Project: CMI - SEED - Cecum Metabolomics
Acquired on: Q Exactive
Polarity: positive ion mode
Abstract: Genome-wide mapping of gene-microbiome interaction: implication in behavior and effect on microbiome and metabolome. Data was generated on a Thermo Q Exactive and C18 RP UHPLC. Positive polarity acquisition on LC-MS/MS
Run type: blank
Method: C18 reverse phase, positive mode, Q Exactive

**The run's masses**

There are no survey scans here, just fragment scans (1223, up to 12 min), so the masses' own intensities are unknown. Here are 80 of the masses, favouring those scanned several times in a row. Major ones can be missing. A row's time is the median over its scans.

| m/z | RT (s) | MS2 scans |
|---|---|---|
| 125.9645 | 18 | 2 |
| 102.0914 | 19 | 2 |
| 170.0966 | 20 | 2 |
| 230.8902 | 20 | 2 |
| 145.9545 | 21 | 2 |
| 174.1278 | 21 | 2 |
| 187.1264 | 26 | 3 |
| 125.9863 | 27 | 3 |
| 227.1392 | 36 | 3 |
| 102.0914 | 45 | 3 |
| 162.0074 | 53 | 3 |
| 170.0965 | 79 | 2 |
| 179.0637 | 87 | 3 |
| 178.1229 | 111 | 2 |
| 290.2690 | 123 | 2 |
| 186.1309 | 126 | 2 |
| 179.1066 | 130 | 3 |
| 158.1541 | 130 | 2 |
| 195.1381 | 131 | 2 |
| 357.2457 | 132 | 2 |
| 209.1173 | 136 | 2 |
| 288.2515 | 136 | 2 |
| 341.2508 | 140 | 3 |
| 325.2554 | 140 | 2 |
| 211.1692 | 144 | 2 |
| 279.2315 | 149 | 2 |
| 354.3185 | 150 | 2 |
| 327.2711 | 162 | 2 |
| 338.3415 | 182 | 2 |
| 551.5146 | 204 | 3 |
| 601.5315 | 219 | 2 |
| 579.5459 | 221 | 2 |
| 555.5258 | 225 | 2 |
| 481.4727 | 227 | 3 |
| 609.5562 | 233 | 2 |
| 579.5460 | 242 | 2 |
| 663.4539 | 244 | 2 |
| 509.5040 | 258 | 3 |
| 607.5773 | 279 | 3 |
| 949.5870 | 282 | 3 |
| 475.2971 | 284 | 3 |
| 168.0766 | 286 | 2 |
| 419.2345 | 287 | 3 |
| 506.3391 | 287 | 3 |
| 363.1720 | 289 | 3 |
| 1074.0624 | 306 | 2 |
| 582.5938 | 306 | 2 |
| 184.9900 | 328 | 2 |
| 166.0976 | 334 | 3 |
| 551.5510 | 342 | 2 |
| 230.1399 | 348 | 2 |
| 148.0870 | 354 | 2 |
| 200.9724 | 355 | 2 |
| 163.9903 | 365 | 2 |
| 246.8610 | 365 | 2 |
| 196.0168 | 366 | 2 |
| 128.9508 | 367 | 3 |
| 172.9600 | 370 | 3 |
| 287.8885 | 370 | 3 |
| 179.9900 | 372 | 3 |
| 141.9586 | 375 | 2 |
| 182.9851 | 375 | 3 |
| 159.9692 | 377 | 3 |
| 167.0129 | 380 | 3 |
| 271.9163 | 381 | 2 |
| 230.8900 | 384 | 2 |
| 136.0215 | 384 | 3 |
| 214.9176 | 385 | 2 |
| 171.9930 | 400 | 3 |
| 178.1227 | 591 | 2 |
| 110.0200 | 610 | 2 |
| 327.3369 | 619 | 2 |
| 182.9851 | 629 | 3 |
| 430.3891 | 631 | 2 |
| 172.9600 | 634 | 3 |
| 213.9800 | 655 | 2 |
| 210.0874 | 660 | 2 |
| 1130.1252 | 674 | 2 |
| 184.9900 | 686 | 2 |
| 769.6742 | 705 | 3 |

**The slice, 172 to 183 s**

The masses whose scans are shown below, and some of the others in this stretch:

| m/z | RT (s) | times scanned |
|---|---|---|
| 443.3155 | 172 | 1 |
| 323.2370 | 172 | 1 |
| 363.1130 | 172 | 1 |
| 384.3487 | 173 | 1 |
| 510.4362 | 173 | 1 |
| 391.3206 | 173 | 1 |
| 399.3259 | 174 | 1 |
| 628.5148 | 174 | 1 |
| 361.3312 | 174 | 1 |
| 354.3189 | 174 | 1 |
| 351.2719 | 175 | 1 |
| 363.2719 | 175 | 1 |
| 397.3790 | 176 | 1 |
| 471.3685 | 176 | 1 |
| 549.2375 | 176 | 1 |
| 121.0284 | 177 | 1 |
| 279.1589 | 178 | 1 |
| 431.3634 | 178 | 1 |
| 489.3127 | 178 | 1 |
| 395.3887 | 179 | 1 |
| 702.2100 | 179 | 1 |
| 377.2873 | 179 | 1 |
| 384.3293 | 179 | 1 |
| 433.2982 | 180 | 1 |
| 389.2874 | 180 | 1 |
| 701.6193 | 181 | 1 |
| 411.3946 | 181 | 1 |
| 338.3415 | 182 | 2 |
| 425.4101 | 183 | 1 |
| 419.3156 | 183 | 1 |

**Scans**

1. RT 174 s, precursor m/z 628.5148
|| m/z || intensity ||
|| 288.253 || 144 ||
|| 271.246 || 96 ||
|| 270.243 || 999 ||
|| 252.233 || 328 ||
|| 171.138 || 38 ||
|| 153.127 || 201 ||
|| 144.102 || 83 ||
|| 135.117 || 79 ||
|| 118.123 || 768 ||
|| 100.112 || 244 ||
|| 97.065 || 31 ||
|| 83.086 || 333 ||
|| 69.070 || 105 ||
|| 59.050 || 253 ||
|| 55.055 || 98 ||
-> The ion is C36H70NO7+.
Peak formulas, by exact mass:
- 288.253 C16H34NO3+
- 270.243 C16H32NO2+
- 252.233 C16H30NO+
- 153.127 C10H17O+
- 144.102 C7H14NO2+
- 135.117 C10H15+
- 118.123 C6H16NO+
- 100.112 C6H14N+
- 83.086 C6H11+
- 69.070 C5H9+
- 59.050 C3H7O+
- 55.055 C4H7+

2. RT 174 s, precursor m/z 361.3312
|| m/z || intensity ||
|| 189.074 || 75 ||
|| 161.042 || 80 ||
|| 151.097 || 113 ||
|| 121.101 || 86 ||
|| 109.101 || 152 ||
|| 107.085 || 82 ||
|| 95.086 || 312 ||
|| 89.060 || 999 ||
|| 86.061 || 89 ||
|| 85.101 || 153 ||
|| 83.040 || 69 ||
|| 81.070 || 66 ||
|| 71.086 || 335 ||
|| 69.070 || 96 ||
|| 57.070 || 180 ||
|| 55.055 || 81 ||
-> Tentative composition C21H45O4+.
Possible structures for C21H44O4 [M+H]+ (probability):
- 2-[2-(2-pentadecoxyethoxy)ethoxy]ethanol, CCCCCCCCCCCCCCCOCCOCCOCCO: 34%
- not listed: 66%
Peak formulas, by exact mass:
- 151.097 C6H15O4+
- 121.101 C9H13+
- 109.101 C8H13+
- 107.085 C8H11+
- 95.086 C7H11+
- 85.101 C6H13+
- 81.070 C6H9+
- 71.086 C5H11+
- 69.070 C5H9+
- 57.070 C4H9+
- 55.055 C4H7+

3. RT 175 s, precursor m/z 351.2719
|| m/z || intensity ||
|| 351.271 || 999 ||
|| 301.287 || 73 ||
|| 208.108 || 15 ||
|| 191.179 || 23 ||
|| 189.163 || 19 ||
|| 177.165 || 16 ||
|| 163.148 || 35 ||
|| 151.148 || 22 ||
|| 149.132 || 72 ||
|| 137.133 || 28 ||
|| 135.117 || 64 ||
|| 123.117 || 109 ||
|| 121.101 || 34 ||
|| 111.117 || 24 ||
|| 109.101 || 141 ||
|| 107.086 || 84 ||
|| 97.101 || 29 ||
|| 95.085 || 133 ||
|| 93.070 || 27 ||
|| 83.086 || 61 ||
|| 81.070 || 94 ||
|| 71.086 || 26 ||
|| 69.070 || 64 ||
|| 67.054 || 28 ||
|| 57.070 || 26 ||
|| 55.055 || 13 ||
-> Small ions: 163.148 C12H19+, 151.148 C11H19+, 149.132 C11H17+, 137.133 C10H17+, 135.117 C10H15+, 123.117 C9H15+, 121.101 C9H13+, 111.117 C8H15+, 109.101 C8H13+, 107.086 C8H11+, 97.101 C7H13+, 95.085 C7H11+, 93.070 C7H9+, 83.086 C6H11+, 81.070 C6H9+, 71.086 C5H11+, 69.070 C5H9+, 67.054 C5H7+, 57.070 C4H9+, 55.055 C4H7+. Formula candidates: C22H39OS+ 0.25.

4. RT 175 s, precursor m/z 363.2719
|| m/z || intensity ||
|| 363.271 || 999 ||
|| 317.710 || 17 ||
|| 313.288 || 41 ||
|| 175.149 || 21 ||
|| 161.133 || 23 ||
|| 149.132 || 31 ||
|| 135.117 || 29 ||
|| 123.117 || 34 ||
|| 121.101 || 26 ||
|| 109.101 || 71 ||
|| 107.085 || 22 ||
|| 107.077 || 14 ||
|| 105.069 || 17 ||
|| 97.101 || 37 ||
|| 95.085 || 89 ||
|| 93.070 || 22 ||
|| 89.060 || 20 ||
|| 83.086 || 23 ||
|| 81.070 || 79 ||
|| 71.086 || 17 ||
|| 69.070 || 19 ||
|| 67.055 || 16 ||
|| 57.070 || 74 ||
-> Small ions: 161.133 C12H17+, 149.132 C11H17+, 135.117 C10H15+, 123.117 C9H15+, 121.101 C9H13+, 109.101 C8H13+, 107.085 C8H11+, 105.069 C8H9+, 97.101 C7H13+, 95.085 C7H11+, 93.070 C7H9+, 89.060 C4H9O2+, 83.086 C6H11+, 81.070 C6H9+, 71.086 C5H11+, 69.070 C5H9+, 67.055 C5H7+, 57.070 C4H9+. Possible markers: 89.060 (polyethylene glycol unit). Formula candidates: C23H39OS+ 0.08.

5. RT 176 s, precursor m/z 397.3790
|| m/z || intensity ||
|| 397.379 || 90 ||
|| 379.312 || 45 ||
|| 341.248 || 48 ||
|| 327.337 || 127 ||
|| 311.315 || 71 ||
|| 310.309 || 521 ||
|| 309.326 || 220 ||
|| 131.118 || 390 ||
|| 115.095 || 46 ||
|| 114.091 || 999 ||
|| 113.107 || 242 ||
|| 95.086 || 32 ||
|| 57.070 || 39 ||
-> C24H49N2O2+; most likely C24H48N2O2 as [M+H]+. No structure assigned.
Peak formulas, by exact mass:
- 397.379 C24H49N2O2+ (precursor)
- 327.337 C20H43N2O+ (C4H6O lost)
- 309.326 C20H41N2+ (C4H8O2 lost)
- 131.118 C6H15N2O+
- 114.091 C6H12NO+
- 113.107 C6H13N2+

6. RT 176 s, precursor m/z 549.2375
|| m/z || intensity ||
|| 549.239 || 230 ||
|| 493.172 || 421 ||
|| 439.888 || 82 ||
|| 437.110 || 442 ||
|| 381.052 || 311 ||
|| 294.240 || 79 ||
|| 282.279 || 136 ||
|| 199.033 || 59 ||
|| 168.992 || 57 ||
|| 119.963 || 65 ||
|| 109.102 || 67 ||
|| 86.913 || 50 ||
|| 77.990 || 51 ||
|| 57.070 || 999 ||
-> Small ions: 109.102 C8H13+, 57.070 C4H9+.

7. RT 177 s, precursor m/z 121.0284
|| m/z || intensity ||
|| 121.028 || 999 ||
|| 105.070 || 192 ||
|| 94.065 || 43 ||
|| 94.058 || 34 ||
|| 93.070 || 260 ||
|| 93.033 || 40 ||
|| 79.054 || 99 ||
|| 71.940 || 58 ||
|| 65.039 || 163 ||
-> The ion is C7H5O2+.

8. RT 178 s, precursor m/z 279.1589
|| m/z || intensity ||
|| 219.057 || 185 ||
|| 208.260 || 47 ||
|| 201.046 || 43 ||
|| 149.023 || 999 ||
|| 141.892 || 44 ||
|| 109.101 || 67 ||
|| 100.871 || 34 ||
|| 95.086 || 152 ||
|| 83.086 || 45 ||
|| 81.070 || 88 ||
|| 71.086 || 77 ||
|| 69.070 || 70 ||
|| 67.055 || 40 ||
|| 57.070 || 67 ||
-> Level 3: C16H22O4 | [M+H]+ | Dibutyl phthalate or isomer | CCCCOC(=O)c1ccccc1C(=O)OCCCC. Belongs to Benzenoids > Benzene and substituted derivatives.
Peak formulas, by exact mass:
- 149.023 C8H5O3+
- 109.101 C8H13+
- 95.086 C7H11+
- 81.070 C6H9+
- 69.070 C5H9+
- 67.055 C5H7+
- 57.070 C4H9+

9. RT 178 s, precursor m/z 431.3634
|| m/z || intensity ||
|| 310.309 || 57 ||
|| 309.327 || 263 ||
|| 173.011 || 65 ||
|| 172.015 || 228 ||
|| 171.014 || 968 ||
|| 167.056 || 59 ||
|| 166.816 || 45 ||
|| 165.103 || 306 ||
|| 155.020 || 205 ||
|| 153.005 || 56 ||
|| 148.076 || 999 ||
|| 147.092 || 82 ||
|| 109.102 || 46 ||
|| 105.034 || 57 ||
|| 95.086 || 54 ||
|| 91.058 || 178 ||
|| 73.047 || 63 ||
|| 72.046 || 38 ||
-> Small ions: 147.092 C9H11N2+, 95.086 C7H11+.

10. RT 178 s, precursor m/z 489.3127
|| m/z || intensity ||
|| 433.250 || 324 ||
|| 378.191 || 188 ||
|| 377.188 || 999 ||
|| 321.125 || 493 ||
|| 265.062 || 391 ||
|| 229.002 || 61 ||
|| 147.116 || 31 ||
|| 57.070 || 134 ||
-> C29H46O4P+; most likely C29H45O4P as [M+H]+. No structure assigned. Likely class: Organic phosphoric acids and derivatives.
Peak formulas, by exact mass:
- 433.250 C25H38O4P+ (C4H8 lost)
- 377.188 C21H30O4P+
- 321.125 C17H22O4P+
- 265.062 C13H14O4P+
- 57.070 C4H9+

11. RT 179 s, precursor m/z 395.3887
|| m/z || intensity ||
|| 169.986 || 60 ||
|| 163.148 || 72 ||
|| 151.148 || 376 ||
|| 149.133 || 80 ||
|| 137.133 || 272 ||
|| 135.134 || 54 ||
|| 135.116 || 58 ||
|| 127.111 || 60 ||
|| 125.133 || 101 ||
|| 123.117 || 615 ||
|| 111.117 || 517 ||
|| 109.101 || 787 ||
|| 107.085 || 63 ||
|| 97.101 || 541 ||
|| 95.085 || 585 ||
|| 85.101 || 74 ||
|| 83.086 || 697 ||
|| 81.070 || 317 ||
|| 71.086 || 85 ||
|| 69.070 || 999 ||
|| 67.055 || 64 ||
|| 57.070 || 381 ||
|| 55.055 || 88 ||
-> C26H51O2+; most likely C26H50O2 as [M+H]+. No structure assigned.
Peak formulas, by exact mass:
- 163.148 C12H19+
- 151.148 C11H19+
- 149.133 C11H17+
- 137.133 C10H17+
- 135.116 C10H15+
- 127.111 C8H15O+
- 125.133 C9H17+
- 123.117 C9H15+
- 111.117 C8H15+
- 109.101 C8H13+
- 107.085 C8H11+
- 97.101 C7H13+
- 95.085 C7H11+
- 85.101 C6H13+
- 83.086 C6H11+
- 81.070 C6H9+
- 71.086 C5H11+
- 69.070 C5H9+
- 67.055 C5H7+
- 57.070 C4H9+
- 55.055 C4H7+

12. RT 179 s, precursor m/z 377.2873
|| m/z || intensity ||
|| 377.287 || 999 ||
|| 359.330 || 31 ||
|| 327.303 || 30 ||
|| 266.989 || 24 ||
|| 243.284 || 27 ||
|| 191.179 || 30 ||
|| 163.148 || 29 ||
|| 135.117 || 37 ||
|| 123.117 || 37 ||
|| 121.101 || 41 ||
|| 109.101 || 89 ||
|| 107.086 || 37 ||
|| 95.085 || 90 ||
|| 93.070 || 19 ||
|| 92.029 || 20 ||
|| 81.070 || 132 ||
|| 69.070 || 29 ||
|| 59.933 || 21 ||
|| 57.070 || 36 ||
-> Small ions: 163.148 C12H19+, 135.117 C10H15+, 123.117 C9H15+, 121.101 C9H13+, 109.101 C8H13+, 107.086 C8H11+, 95.085 C7H11+, 93.070 C7H9+, 81.070 C6H9+, 69.070 C5H9+, 57.070 C4H9+. Formula candidates: C24H41OS+ 0.48.

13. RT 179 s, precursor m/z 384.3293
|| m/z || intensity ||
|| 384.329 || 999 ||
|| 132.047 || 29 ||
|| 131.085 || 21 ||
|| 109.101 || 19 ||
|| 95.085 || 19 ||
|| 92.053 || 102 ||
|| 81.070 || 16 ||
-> Level 4: C23H46NOS+.
Peak formulas, by exact mass:
- 384.329 C23H46NOS+ (precursor)
- 132.047 C5H10NOS+
- 131.085 C10H11+
- 109.101 C8H13+
- 95.085 C7H11+
- 92.053 C3H10NS+
- 81.070 C6H9+

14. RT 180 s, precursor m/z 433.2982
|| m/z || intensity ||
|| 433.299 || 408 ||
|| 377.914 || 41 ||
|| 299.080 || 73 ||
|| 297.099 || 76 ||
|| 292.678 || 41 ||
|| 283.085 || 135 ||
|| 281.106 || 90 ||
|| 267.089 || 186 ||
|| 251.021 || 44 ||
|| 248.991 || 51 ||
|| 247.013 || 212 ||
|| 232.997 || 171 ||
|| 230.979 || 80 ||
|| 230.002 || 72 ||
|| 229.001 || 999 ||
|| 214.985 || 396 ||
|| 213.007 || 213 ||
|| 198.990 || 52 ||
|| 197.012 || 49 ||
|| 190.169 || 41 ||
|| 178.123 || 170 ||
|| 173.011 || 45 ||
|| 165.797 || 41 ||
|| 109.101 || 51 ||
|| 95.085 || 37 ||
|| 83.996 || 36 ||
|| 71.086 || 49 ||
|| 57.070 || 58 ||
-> Small ions: 109.101 C8H13+, 57.070 C4H9+.

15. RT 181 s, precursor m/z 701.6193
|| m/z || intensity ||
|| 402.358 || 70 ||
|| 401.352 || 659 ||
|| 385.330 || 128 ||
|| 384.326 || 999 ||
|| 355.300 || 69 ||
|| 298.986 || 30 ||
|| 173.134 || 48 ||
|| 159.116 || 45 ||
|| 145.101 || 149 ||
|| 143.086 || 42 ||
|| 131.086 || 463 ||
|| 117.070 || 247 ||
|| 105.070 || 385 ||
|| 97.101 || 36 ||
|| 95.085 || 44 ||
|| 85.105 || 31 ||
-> Tentatively CCCCCCC(O)CCCCCCCCCCC(=O)NCc1cccc(CNC(=O)CCCCCCCCCCC(O)CCCCCC)c1 or a related isomer (C44H80N2O4, [M+H]+). Likely class: Fatty Acyls.
Peak formulas, by exact mass:
- 401.352 C26H45N2O+
- 384.326 C26H42NO+
- 355.300 C25H39O+
- 145.101 C11H13+
- 143.086 C11H11+
- 131.086 C10H11+
- 117.070 C9H9+
- 105.070 C8H9+
- 95.085 C7H11+

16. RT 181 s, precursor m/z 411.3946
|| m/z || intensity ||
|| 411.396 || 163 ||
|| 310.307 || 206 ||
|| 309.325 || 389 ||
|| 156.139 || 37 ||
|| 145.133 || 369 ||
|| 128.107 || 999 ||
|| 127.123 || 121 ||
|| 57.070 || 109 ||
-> C25H51N2O2+; most likely C25H50N2O2 as [M+H]+. No structure assigned. Likely class: Fatty Acyls.
Peak formulas, by exact mass:
- 411.396 C25H51N2O2+ (precursor)
- 309.325 C20H41N2+
- 145.133 C7H17N2O+
- 128.107 C7H14NO+
- 127.123 C7H15N2+
- 57.070 C4H9+

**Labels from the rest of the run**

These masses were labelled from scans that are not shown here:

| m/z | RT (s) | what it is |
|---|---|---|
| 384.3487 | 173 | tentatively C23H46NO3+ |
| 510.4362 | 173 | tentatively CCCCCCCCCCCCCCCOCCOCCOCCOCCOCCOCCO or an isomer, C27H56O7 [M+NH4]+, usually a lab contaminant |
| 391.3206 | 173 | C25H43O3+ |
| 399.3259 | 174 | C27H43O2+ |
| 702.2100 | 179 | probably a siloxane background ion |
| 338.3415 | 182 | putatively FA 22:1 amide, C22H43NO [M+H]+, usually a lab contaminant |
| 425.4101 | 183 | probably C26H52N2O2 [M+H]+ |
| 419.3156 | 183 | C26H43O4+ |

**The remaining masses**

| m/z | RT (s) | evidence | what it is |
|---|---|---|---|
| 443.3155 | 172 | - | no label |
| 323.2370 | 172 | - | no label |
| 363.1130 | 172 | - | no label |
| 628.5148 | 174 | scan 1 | C36H70NO7+ |
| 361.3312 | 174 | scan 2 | tentatively C21H45O4+ |
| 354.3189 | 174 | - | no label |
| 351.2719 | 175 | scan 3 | no label |
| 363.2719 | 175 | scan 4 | no label |
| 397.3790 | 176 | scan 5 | probably C24H48N2O2 [M+H]+ |
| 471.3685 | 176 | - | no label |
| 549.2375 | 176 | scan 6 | no label |
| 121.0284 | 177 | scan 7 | probably C7H5O2+ |
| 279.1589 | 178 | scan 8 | tentatively Dibutyl phthalate or an isomer, C16H22O4 [M+H]+, usually a lab contaminant |
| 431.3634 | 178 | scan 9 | no label |
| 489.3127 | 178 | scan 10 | probably C29H45O4P [M+H]+ |
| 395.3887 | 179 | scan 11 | probably C26H50O2 [M+H]+ |
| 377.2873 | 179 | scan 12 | no label |
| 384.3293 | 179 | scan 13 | C23H46NOS+ |
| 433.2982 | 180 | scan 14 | no label |
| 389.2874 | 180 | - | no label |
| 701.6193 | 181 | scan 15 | tentatively CCCCCCC(O)CCCCCCCCCCC(=O)NCc1cccc(CNC(=O)CCCCCCCCCCC(O)CCCCCC)c1 or an isomer, C44H80N2O4 [M+H]+, usually a lab contaminant |
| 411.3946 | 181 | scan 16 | probably C25H50N2O2 [M+H]+ |